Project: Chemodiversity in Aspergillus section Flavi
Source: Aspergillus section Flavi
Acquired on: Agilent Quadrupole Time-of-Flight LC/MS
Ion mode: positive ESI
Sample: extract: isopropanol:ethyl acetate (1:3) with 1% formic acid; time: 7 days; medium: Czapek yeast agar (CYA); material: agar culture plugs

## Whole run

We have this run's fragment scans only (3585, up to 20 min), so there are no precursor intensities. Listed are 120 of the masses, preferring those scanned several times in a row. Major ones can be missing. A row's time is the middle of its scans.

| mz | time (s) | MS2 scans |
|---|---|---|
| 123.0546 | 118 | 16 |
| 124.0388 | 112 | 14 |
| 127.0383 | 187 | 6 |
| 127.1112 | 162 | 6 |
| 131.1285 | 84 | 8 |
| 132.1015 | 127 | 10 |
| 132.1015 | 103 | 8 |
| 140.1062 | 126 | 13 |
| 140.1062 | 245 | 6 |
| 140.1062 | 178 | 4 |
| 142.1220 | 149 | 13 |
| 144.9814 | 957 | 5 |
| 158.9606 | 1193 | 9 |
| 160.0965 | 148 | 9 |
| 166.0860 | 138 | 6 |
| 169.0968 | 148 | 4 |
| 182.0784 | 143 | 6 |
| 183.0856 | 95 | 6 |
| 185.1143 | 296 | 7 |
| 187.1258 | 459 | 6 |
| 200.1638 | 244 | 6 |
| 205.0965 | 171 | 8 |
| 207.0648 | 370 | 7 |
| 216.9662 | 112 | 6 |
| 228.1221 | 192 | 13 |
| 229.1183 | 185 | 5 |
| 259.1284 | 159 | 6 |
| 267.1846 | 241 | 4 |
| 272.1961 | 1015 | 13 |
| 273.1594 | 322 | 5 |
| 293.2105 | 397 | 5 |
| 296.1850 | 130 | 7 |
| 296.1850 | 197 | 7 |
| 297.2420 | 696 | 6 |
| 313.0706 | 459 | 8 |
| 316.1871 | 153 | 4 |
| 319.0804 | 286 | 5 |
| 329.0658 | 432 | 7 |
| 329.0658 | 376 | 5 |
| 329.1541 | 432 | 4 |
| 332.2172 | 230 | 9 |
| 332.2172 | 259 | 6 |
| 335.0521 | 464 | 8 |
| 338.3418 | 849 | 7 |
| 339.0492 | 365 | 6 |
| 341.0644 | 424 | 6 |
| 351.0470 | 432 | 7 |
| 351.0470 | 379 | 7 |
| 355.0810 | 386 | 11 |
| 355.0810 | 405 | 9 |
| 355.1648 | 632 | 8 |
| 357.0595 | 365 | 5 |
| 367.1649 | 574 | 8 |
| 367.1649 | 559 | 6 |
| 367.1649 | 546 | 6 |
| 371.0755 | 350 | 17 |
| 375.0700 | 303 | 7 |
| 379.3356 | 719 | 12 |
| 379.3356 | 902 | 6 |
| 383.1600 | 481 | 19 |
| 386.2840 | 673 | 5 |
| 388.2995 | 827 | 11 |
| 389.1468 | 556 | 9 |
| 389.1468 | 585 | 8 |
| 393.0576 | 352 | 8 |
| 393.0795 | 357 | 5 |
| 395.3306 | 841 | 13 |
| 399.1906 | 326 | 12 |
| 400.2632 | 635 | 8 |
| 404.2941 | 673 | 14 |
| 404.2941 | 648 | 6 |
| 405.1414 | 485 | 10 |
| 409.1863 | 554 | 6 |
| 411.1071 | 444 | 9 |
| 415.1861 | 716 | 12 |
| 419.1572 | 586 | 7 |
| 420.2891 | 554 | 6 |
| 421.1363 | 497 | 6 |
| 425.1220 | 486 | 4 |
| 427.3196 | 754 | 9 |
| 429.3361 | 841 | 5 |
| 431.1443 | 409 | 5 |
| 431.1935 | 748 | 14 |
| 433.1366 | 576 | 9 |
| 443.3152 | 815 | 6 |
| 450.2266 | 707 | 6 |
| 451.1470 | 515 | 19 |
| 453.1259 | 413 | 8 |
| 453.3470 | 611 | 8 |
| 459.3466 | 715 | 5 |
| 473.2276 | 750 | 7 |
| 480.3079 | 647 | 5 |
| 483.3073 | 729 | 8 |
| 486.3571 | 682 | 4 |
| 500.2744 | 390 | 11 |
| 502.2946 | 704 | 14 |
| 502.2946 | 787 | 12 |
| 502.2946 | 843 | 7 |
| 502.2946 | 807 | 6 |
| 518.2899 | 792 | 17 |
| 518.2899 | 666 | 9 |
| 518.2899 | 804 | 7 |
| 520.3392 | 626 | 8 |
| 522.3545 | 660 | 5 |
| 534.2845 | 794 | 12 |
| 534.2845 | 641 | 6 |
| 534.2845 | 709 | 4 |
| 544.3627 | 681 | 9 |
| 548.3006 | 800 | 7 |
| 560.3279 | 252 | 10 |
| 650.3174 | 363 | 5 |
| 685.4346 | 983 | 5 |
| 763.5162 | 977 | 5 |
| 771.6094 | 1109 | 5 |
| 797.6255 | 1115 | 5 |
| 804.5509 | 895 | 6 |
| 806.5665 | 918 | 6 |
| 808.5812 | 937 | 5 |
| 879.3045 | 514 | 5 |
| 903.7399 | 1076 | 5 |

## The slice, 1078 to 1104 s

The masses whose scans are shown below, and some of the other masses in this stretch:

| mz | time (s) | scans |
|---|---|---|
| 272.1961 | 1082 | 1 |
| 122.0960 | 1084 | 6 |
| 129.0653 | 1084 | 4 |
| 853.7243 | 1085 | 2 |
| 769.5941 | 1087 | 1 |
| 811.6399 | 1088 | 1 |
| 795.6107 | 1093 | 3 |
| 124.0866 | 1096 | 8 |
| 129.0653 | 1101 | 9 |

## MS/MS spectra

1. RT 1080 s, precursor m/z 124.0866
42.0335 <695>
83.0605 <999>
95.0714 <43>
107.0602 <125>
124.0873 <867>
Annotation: Composition C6H10N3+; not identified further.
Peaks:
  42.0335 C2H4N+ (loss of C4H6N2)
  83.0605 C4H7N2+ (loss of C2H3N)
  107.0602 C6H7N2+ (loss of NH3)
  124.0873 precursor

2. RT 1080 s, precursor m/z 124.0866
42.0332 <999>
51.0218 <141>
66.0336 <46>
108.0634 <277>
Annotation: C6H10N3+; most likely C6H9N3 as [M+H]+. No structure assigned.
Peaks:
  42.0332 C2H4N+ (loss of C4H6N2)
  51.0218 C4H3+ (loss of C2H7N3)
  66.0336 C4H4N+ (loss of C2H6N2)
Ranked candidates for C6H9N3 [M+H]+:
  0.49 benzene-1,3,5-triamine, Nc1cc(N)cc(N)c1
  0.03 5-methyl-6-methylidenepyrimidin-1-amine, C=C1C(C)=CN=CN1N
  0.48 none of these

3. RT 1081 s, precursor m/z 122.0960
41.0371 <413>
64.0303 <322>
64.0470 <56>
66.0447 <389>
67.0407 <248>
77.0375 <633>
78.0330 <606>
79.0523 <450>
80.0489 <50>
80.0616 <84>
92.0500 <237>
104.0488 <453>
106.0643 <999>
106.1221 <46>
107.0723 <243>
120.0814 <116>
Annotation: C8H12N+; most likely C8H11N as [M+H]+. No structure assigned. Class: Pyridines and derivatives.
Peaks:
  64.0303 C5H4+•
  77.0375 C6H5+ (loss of C2H7N)
  78.0330 C5H4N+ (loss of C3H8)
  80.0489 C5H6N+ (loss of C3H6)
  92.0500 C6H6N+ (loss of C2H6)
  106.0643 C7H8N+ (loss of CH4)
  107.0723 C7H9N+•
Ranked candidates:
  0.37 2,4,6-Trimethylpyridine, Cc1cc(C)nc(C)c1 as [M+H]+
  0.03 1,3,4-trimethylpyridin-1-ium, Cc1cc[n+](C)cc1C as [M]+
  0.03 2,3,6-trimethylpyridine, Cc1ccc(C)c(C)n1 as [M+H]+
  0.57 none of these

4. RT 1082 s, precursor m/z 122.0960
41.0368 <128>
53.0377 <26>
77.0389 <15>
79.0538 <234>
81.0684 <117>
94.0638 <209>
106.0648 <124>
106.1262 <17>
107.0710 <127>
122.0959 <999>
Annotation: Composition C8H12N+; not identified further. Class: Pyridines and derivatives.
Peaks:
  53.0377 C4H5+ (loss of C4H7N)
  77.0389 C6H5+ (loss of C2H7N)
  79.0538 C6H7+ (loss of C2H5N)
  94.0638 C6H8N+ (loss of C2H4)
  106.0648 C7H8N+ (loss of CH4)
  122.0959 precursor

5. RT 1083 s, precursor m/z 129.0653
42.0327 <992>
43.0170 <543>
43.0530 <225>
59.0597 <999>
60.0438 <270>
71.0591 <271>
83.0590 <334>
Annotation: Composition C5H9N2O2+; not identified further.
Peaks:
  42.0327 C2H4N+ (loss of C3H5NO2)
  43.0170 C2H3O+ (loss of C3H6N2O)
  43.0530 C3H7+ (loss of C2H2N2O2)
  59.0597 C2H7N2+ (loss of C3H2O2)
  60.0438 C2H6NO+ (loss of C3H3NO)
  71.0591 C3H7N2+ (loss of C2H2O2)
  83.0590 C4H7N2+ (loss of CH2O2)

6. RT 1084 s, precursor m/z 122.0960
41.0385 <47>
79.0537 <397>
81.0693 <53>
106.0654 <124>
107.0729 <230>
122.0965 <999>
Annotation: C8H12N+; most likely C8H11N as [M+H]+. No structure assigned. Class: Pyridines and derivatives.
Peaks:
  41.0385 C3H5+ (loss of C5H7N)
  79.0537 C6H7+ (loss of C2H5N)
  81.0693 C6H9+ (loss of C2H3N)
  106.0654 C7H8N+ (loss of CH4)
  107.0729 C7H9N+•
  122.0965 precursor
Ranked candidates for C8H11N [M+H]+:
  0.48 2,4,6-Trimethylpyridine, Cc1cc(C)nc(C)c1
  0.06 2,3,6-trimethylpyridine, Cc1ccc(C)c(C)n1
  0.46 none of these

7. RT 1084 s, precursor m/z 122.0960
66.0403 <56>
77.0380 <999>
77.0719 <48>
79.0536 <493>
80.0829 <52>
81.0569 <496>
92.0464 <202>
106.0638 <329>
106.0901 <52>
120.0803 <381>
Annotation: C8H12N+; most likely C8H11N as [M+H]+. No structure assigned. Class: Pyridines and derivatives.
Peaks:
  77.0380 C6H5+ (loss of C2H7N)
  79.0536 C6H7+ (loss of C2H5N)
  106.0638 C7H8N+ (loss of CH4)
Ranked candidates for C8H11N [M+H]+:
  0.22 2,4,6-Trimethylpyridine, Cc1cc(C)nc(C)c1
  0.06 2,3,6-trimethylpyridine, Cc1ccc(C)c(C)n1
  0.05 2,3,5-Trimethylpyridine, Cc1cnc(C)c(C)c1
  0.04 2,4,5-trimethylpyridine, Cc1cc(C)c(C)cn1
  0.63 none of these

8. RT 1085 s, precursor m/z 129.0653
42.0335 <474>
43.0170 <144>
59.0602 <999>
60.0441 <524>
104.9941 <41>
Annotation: Composition C5H9N2O2+; not identified further.
Peaks:
  42.0335 C2H4N+ (loss of C3H5NO2)
  43.0170 C2H3O+ (loss of C3H6N2O)
  59.0602 C2H7N2+ (loss of C3H2O2)
  60.0441 C2H6NO+ (loss of C3H3NO)

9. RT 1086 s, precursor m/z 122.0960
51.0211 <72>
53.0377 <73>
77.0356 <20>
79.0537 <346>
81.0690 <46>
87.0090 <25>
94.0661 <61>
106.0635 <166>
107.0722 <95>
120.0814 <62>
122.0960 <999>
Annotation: C8H12N+; most likely C8H11N as [M+H]+. No structure assigned. Class: Pyridines and derivatives.
Peaks:
  53.0377 C4H5+ (loss of C4H7N)
  79.0537 C6H7+ (loss of C2H5N)
  81.0690 C6H9+ (loss of C2H3N)
  107.0722 C7H9N+•
  122.0960 precursor
Ranked candidates for C8H11N [M+H]+:
  0.48 2,4,6-Trimethylpyridine, Cc1cc(C)nc(C)c1
  0.06 2,3,6-trimethylpyridine, Cc1ccc(C)c(C)n1
  0.46 none of these

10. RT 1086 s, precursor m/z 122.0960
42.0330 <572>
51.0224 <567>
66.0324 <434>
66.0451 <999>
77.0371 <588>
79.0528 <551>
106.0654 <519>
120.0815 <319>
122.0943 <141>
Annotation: C8H12N+; most likely C8H11N as [M+H]+. No structure assigned. Class: Pyridines and derivatives.
Peaks:
  42.0330 C2H4N+ (loss of C6H8)
  51.0224 C4H3+ (loss of C4H9N)
  106.0654 C7H8N+ (loss of CH4)
Ranked candidates for C8H11N [M+H]+:
  0.23 2,4,6-Trimethylpyridine, Cc1cc(C)nc(C)c1
  0.07 2,3,6-trimethylpyridine, Cc1ccc(C)c(C)n1
  0.70 none of these

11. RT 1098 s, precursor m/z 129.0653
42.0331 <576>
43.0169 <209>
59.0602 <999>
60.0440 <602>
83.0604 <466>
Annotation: Composition C5H9N2O2+; not identified further.
Peaks:
  42.0331 C2H4N+ (loss of C3H5NO2)
  43.0169 C2H3O+ (loss of C3H6N2O)
  59.0602 C2H7N2+ (loss of C3H2O2)
  60.0440 C2H6NO+ (loss of C3H3NO)
  83.0604 C4H7N2+ (loss of CH2O2)

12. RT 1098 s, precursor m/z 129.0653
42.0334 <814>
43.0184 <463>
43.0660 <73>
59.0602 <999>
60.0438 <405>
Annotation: Composition C5H9N2O2+; not identified further.
Peaks:
  42.0334 C2H4N+ (loss of C3H5NO2)
  43.0184 C2H3O+ (loss of C3H6N2O)
  59.0602 C2H7N2+ (loss of C3H2O2)
  60.0438 C2H6NO+ (loss of C3H3NO)

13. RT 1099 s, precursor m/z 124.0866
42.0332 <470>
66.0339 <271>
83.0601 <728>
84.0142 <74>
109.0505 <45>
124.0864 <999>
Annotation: Composition C6H10N3+; not identified further.
Peaks:
  42.0332 C2H4N+ (loss of C4H6N2)
  66.0339 C4H4N+ (loss of C2H6N2)
  83.0601 C4H7N2+ (loss of C2H3N)
  124.0864 precursor

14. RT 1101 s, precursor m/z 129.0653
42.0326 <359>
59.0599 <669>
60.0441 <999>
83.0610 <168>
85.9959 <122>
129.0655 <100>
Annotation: Composition C5H9N2O2+; not identified further.
Peaks:
  42.0326 C2H4N+ (loss of C3H5NO2)
  59.0599 C2H7N2+ (loss of C3H2O2)
  60.0441 C2H6NO+ (loss of C3H3NO)
  83.0610 C4H7N2+ (loss of CH2O2)
  129.0655 precursor

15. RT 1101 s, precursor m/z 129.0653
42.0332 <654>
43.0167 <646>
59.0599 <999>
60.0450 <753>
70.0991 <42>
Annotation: Composition C5H9N2O2+; not identified further.
Peaks:
  42.0332 C2H4N+ (loss of C3H5NO2)
  43.0167 C2H3O+ (loss of C3H6N2O)
  59.0599 C2H7N2+ (loss of C3H2O2)
  60.0450 C2H6NO+ (loss of C3H3NO)

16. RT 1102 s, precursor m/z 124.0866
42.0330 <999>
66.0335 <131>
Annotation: C6H10N3+; most likely C6H9N3 as [M+H]+. No structure assigned.
Peaks:
  42.0330 C2H4N+ (loss of C4H6N2)
  66.0335 C4H4N+ (loss of C2H6N2)
Ranked candidates for C6H9N3 [M+H]+:
  0.34 2-amino-4,6-dimethylpyrimidine, Cc1cc(C)nc(N)n1
  0.10 2,5-dimethylpyrimidin-4-amine, Cc1ncc(C)c(N)n1
  0.56 none of these

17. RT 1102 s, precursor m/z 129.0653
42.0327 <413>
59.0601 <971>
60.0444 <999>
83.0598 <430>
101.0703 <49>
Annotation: Composition C5H9N2O2+; not identified further.
Peaks:
  42.0327 C2H4N+ (loss of C3H5NO2)
  59.0601 C2H7N2+ (loss of C3H2O2)
  60.0444 C2H6NO+ (loss of C3H3NO)
  83.0598 C4H7N2+ (loss of CH2O2)
  101.0703 C4H9N2O+ (loss of CO)

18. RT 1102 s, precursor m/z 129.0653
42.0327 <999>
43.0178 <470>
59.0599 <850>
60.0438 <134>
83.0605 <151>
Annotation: Composition C5H9N2O2+; not identified further.
Peaks:
  42.0327 C2H4N+ (loss of C3H5NO2)
  43.0178 C2H3O+ (loss of C3H6N2O)
  59.0599 C2H7N2+ (loss of C3H2O2)
  60.0438 C2H6NO+ (loss of C3H3NO)
  83.0605 C4H7N2+ (loss of CH2O2)

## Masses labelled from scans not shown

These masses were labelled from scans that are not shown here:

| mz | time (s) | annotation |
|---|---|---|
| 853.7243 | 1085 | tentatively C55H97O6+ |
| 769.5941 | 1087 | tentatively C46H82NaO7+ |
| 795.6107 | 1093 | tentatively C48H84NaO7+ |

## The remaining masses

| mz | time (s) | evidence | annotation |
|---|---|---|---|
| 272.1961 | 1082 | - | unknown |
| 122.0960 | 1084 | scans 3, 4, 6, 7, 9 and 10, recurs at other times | probably C8H11N [M+H]+ (perhaps background, or a peak's tail) |
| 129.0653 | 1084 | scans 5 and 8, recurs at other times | C5H9N2O2+ (perhaps background, or a peak's tail) |
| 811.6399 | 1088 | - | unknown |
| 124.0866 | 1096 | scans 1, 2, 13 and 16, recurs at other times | probably C6H9N3 [M+H]+ (perhaps background, or a peak's tail) |
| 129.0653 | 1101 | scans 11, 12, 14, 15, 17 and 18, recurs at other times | C5H9N2O2+ (perhaps background, or a peak's tail) |